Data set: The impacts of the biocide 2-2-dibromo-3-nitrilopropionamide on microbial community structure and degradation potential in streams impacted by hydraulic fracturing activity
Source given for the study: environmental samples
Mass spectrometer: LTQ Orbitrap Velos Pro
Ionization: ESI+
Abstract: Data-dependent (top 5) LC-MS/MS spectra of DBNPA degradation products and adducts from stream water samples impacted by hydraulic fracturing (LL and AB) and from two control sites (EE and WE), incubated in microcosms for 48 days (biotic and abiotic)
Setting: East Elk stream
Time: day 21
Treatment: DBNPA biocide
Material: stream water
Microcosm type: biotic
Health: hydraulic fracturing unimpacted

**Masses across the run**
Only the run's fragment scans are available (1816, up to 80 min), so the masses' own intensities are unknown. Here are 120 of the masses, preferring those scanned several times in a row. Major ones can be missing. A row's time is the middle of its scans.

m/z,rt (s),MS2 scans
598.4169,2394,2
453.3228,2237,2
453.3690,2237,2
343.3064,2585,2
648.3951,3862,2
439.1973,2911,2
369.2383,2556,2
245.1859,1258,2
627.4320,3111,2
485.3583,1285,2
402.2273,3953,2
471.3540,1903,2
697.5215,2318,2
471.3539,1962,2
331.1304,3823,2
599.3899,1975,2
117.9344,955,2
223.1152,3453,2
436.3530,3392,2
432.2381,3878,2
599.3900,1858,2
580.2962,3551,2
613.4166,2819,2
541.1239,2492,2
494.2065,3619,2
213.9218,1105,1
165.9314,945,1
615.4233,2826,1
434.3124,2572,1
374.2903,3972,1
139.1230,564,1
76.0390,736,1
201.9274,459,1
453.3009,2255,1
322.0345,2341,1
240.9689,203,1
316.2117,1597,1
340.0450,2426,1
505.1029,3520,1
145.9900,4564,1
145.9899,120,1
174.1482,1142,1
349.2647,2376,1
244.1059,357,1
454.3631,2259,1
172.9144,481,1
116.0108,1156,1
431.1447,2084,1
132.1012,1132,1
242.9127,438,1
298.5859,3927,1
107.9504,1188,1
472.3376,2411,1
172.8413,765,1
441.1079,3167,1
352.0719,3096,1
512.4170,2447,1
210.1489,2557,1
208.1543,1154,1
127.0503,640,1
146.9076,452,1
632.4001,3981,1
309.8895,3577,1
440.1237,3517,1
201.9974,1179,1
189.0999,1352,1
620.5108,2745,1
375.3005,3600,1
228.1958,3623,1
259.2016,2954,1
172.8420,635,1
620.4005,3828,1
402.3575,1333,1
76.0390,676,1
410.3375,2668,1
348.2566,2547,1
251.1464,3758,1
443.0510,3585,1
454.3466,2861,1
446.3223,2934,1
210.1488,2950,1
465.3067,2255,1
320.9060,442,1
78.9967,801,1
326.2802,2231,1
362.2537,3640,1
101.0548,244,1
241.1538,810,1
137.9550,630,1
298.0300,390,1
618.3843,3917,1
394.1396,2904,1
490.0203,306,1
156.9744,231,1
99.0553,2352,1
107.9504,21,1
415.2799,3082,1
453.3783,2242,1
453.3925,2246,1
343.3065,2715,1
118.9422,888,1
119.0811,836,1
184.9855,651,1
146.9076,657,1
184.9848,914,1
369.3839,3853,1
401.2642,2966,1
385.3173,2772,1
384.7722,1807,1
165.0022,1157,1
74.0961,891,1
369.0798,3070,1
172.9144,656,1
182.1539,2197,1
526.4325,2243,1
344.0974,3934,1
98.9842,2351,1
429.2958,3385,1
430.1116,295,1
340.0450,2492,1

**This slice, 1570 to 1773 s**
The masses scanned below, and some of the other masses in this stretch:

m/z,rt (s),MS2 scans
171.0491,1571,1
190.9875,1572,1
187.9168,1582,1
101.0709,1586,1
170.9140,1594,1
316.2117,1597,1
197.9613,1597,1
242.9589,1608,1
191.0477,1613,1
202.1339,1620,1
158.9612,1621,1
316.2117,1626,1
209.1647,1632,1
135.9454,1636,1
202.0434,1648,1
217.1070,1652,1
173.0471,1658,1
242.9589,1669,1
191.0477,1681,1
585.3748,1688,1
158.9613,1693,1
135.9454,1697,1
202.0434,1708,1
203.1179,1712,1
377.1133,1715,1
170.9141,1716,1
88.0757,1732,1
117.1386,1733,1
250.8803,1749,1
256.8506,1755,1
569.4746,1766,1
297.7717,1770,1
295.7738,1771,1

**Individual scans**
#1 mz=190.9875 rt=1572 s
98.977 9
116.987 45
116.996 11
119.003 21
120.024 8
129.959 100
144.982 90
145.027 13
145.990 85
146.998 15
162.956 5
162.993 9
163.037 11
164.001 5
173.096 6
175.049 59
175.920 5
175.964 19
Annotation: Reads as iron adduct ion (FeC4H9NO4+). (p = 0.97)

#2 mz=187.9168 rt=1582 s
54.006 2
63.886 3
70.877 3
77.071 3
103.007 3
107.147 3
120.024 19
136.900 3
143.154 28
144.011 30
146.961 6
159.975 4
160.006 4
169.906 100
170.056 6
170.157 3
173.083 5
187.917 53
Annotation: Precursor loses H2O to 169.906. No formula scored well. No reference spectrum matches.

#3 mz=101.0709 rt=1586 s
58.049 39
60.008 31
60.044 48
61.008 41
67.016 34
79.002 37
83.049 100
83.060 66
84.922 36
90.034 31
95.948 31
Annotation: Ion formula probably C4H9N2O+. Some main peaks are unassigned, so the spectrum may be mixed.

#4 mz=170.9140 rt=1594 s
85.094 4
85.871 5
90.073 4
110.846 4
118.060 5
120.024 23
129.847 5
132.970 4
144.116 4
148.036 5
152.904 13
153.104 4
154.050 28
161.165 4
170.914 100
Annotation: Precursor loses H2O to 152.904. No formula scored well. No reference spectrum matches.

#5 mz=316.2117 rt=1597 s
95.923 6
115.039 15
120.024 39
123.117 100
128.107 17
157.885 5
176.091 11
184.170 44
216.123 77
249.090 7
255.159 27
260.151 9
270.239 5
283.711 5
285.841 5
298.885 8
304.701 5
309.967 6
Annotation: [M+H]+ of C16H29NO5; a weak lead is COC(=O)CCC(=O)OCCN1C(C)(C)CC(O)CC1(C)C or something close to it. (p = 0.50). Class: Fatty Acyls.
Annotated peaks: 115.039 C5H7O3+; 123.117 C9H15+ (C7H15NO5 lost); 128.107 C7H14NO+ (C9H16O4 lost); 176.091 C7H14NO4+ (C9H16O lost); 184.170 C11H22NO+ (C5H8O4 lost); 216.123 C10H18NO4+ (C6H12O lost); 255.159 C14H23O4+ (C2H7NO lost)
Candidates for C16H29NO5 [M+H]+, with the chance of each: COC(=O)CCC(=O)OCCN1C(C)(C)CC(O)CC1(C)C, p=25%; C=C(CC(=O)OC)OOCCN1C(C)(C)CC(O)CC1(C)C, p=12%; COC(=O)CCC(=O)OCCN1C(C)(C)CCC(O)C1(C)C, p=4%; something else, p=59%

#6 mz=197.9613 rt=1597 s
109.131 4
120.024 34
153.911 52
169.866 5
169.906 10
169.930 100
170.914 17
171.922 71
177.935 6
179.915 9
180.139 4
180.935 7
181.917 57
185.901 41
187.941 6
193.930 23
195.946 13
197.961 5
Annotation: Likely inorganic or metal-containing ion. (p = 0.80)

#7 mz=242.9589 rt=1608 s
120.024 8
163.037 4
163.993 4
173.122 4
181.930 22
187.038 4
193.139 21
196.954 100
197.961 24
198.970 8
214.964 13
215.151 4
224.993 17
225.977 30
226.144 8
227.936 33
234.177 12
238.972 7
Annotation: Reads as iron adduct ion (FeC7H7O6+). (p = 0.52)

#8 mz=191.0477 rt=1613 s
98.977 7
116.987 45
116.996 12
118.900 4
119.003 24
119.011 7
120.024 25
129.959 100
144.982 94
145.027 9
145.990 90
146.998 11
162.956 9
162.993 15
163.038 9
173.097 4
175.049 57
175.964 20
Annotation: Likely metal adduct ion. (p = 0.59)

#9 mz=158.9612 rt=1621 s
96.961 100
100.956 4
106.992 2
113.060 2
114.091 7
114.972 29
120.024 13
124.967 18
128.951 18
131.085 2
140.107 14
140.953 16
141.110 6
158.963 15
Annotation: Likely inorganic or metal-containing ion. (p = 0.80)

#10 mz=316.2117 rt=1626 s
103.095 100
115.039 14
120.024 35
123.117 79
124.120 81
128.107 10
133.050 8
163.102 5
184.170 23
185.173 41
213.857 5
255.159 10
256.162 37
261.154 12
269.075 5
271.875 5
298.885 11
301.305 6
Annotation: Precursor loses C5H8O4 to 184.170. No formula scored well. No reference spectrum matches.

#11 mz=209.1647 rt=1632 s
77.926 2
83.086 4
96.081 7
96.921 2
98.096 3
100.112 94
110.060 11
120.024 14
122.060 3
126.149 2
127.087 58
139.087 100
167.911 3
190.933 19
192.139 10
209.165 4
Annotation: C12H21N2O+; most likely C12H20N2O as [M+H]+. No structure assigned. (p = 0.90).
Annotated peaks: 83.086 C6H11+ (C6H10N2O lost); 96.081 C6H10N+ (C6H11NO lost); 100.112 C6H14N+ (C6H7NO lost); 110.060 C6H8NO+ (C6H13N lost); 127.087 C6H11N2O+ (C6H10 lost); 139.087 C7H11N2O+ (C5H10 lost); 192.139 C12H18NO+ (NH3 lost); 209.165 C12H21N2O+ precursor

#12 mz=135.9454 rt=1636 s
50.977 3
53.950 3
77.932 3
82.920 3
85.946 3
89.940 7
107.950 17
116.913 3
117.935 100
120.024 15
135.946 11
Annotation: Likely inorganic or metal-containing ion. (p = 0.80)

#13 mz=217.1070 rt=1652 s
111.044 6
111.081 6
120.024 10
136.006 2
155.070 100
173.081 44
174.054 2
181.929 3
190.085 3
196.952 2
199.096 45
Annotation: Ion formula probably C10H17O5+. The call may need more than this one scan. (p = 0.78).
Annotated peaks: 111.044 C6H7O2+ (C4H10O3 lost); 111.081 C7H11O+ (C3H6O4 lost); 155.070 C8H11O3+ (C2H6O2 lost); 173.081 C8H13O4+ (C2H4O lost); 199.096 C10H15O4+ (H2O lost)
Candidates, with the chance of each: bis(2-hydroxyethyl) hexanedioate, O=C(CCCCC(=O)OCCO)OCCO as [M+H-H2O]+, p=10%; Lactone G (AA-DEG), O=C1CCCCC(=O)OCCOCCO1 as [M+H]+, p=10%; 6-[2-(2-hydroxyethoxy)ethoxy]-6-oxohexanoic acid, O=C(O)CCCCC(=O)OCCOCCO as [M+H-H2O]+, p=7%; something else, p=73%

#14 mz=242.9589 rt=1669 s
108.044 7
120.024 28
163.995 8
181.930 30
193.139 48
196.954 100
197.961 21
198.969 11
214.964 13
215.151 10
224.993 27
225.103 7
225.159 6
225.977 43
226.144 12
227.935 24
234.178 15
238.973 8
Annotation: Reads as iron adduct ion (FeC7H7O6+). (p = 0.52)

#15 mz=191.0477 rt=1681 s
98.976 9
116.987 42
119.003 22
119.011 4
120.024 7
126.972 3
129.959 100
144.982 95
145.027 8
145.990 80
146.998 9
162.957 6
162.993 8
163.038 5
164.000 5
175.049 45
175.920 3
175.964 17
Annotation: Likely metal adduct ion. (p = 0.59)

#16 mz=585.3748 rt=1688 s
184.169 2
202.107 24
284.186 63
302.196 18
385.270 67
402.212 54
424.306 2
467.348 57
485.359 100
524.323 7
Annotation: Ion formula probably C30H53N2O9+. (p = 0.55).
Annotated peaks: 202.107 C9H16NO4+; 284.186 C15H26NO4+; 302.196 C15H28NO5+; 385.270 C20H37N2O5+; 402.212 C19H32NO8+ (C11H21NO lost); 467.348 C26H47N2O5+ (C4H6O4 lost); 485.359 C26H49N2O6+ (C4H4O3 lost); 524.323 C28H46NO8+ (C2H7NO lost)

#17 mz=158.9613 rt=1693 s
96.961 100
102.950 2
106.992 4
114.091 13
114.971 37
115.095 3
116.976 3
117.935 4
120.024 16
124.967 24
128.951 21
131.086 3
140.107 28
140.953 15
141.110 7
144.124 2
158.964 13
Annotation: Likely salt cluster ion. (p = 0.80)

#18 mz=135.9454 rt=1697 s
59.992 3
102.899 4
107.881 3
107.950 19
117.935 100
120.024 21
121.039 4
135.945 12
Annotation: Likely inorganic or metal-containing ion. (p = 0.80)

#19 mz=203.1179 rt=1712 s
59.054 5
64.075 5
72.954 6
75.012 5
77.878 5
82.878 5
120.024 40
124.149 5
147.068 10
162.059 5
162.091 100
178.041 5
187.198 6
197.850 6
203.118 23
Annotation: Ion formula probably C12H15N2O+. (p = 0.68).
Annotated peaks: 147.068 C9H9NO+•; 162.091 C10H12NO+ (C2H3N lost); 203.118 C12H15N2O+ precursor

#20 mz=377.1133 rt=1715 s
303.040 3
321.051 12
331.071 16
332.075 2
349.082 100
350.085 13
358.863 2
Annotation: Precursor loses C2H4 to 349.082, C2H6O to 331.071, C4H8 to 321.051. No formula scored well. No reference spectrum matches.

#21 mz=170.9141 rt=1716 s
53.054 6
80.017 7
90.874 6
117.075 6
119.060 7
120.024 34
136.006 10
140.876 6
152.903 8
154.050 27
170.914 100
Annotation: Precursor loses H2O to 152.903. No formula scored well. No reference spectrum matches.

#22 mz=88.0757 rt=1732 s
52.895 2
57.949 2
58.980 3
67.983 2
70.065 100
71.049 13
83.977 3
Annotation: C4H10NO+; most likely C4H9NO as [M+H]+. No structure assigned. (p = 0.93).
Annotated peaks: 70.065 C4H8N+ (H2O lost); 71.049 C4H7O+ (NH3 lost)
Candidates for C4H9NO [M+H]+, with the chance of each: 3-iminobutan-2-ol, CC(=N)C(C)O, p=6%; 4-iminobutan-2-ol, CC(O)CC=N, p=6%; 4-iminobutan-1-ol, N=CCCCO, p=5%; something else, p=83%

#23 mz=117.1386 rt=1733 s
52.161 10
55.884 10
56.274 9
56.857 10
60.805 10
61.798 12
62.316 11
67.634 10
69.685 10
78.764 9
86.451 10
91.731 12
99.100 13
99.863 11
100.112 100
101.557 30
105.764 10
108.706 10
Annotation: C6H17N2+; most likely C6H16N2 as [M+H]+. No structure assigned. (p = 0.98). Class: Organonitrogen compounds.
Annotated peaks: 100.112 C6H14N+ (NH3 lost)
Candidates for C6H16N2 [M+H]+, with the chance of each: 1,6-Hexanediamine, NCCCCCCN, p=32%; 2-ethylbutane-1,3-diamine, CCC(CN)C(C)N, p=5%; N',N'-diethylethane-1,2-diamine, CCN(CC)CCN, p=4%; something else, p=59%

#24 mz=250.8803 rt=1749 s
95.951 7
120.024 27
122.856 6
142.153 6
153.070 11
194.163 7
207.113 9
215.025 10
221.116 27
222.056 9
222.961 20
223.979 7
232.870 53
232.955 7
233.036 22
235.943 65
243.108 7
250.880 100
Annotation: Ion formula probably C2H4Cl3NaO4P+. Some main peaks are unassigned, so the spectrum may be mixed.

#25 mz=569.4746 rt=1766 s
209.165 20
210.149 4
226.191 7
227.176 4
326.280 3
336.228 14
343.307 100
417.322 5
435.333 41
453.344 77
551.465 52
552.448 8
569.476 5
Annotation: C30H61N6O4+; most likely C30H60N6O4 as [M+H]+. No structure assigned. (p = 0.88). Class: Carboxylic acids and derivatives.
Annotated peaks: 209.165 C12H21N2O+; 226.191 C12H24N3O+; 336.228 C20H32O4+•; 343.307 C18H39N4O2+; 435.333 C26H45NO4+•; 453.344 C24H45N4O4+ (C6H16N2 lost); 551.465 C30H59N6O3+ (H2O lost); 552.448 C30H58N5O4+ (NH3 lost); 569.476 C30H61N6O4+ precursor
Candidates for C30H60N6O4 [M+H]+, with the chance of each: NCCCCCCNC(=O)CCCCC(=O)NCCCCCCNC(=O)CCCCC(=O)NCCCCCCN (in silico), p=14%; something else, p=86%

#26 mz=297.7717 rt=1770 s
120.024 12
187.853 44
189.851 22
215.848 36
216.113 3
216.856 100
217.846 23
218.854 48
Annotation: Likely inorganic or metal-containing ion. (p = 0.80)

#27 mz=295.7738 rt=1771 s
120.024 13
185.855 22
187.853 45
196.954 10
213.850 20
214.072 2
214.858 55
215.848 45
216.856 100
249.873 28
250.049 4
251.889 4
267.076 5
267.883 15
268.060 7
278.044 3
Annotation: Likely inorganic or metal-containing ion. (p = 0.80)

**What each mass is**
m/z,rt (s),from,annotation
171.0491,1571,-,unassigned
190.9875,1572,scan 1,probably an iron adduct ion
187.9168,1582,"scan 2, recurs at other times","unassigned (perhaps background, or a peak's tail)"
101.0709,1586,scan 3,tentatively C4H9N2O+ (the spectrum may be mixed)
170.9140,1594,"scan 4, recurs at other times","unassigned (perhaps background, or a peak's tail)"
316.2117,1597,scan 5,"tentatively COC(=O)CCC(=O)OCCN1C(C)(C)CC(O)CC1(C)C or an isomer, C16H29NO5 [M+H]+, usually a lab contaminant"
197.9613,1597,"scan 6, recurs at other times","probably an inorganic or metal-containing ion (perhaps background, or a peak's tail)"
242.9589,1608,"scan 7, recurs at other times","probably an iron adduct ion (perhaps background, or a peak's tail)"
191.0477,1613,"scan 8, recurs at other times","probably a metal adduct ion (perhaps background, or a peak's tail)"
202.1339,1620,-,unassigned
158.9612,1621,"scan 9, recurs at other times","probably an inorganic or metal-containing ion (perhaps background, or a peak's tail)"
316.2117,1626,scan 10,unassigned
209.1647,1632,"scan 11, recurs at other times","probably C12H20N2O [M+H]+ (perhaps background, or a peak's tail)"
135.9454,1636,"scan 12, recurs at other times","probably an inorganic or metal-containing ion (perhaps background, or a peak's tail)"
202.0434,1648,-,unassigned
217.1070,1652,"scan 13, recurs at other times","tentatively C10H17O5+ (perhaps background, or a peak's tail)"
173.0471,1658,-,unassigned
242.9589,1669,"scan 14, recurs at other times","probably an iron adduct ion (perhaps background, or a peak's tail)"
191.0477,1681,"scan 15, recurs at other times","probably a metal adduct ion (perhaps background, or a peak's tail)"
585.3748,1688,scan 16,tentatively C30H53N2O9+
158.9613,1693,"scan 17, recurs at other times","probably a salt cluster ion (perhaps background, or a peak's tail)"
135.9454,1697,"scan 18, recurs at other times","probably an inorganic or metal-containing ion (perhaps background, or a peak's tail)"
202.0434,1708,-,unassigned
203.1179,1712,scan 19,tentatively C12H15N2O+
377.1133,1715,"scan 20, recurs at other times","unassigned (perhaps background, or a peak's tail)"
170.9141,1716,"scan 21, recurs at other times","unassigned (perhaps background, or a peak's tail)"
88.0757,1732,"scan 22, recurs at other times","probably C4H9NO [M+H]+ (perhaps background, or a peak's tail)"
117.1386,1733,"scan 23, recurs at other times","probably C6H16N2 [M+H]+ (perhaps background, or a peak's tail)"
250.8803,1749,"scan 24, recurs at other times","tentatively C2H4Cl3NaO4P+ (the spectrum may be mixed) (perhaps background, or a peak's tail)"
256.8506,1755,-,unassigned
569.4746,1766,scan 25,probably C30H60N6O4 [M+H]+
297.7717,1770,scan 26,probably an inorganic or metal-containing ion
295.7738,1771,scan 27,probably an inorganic or metal-containing ion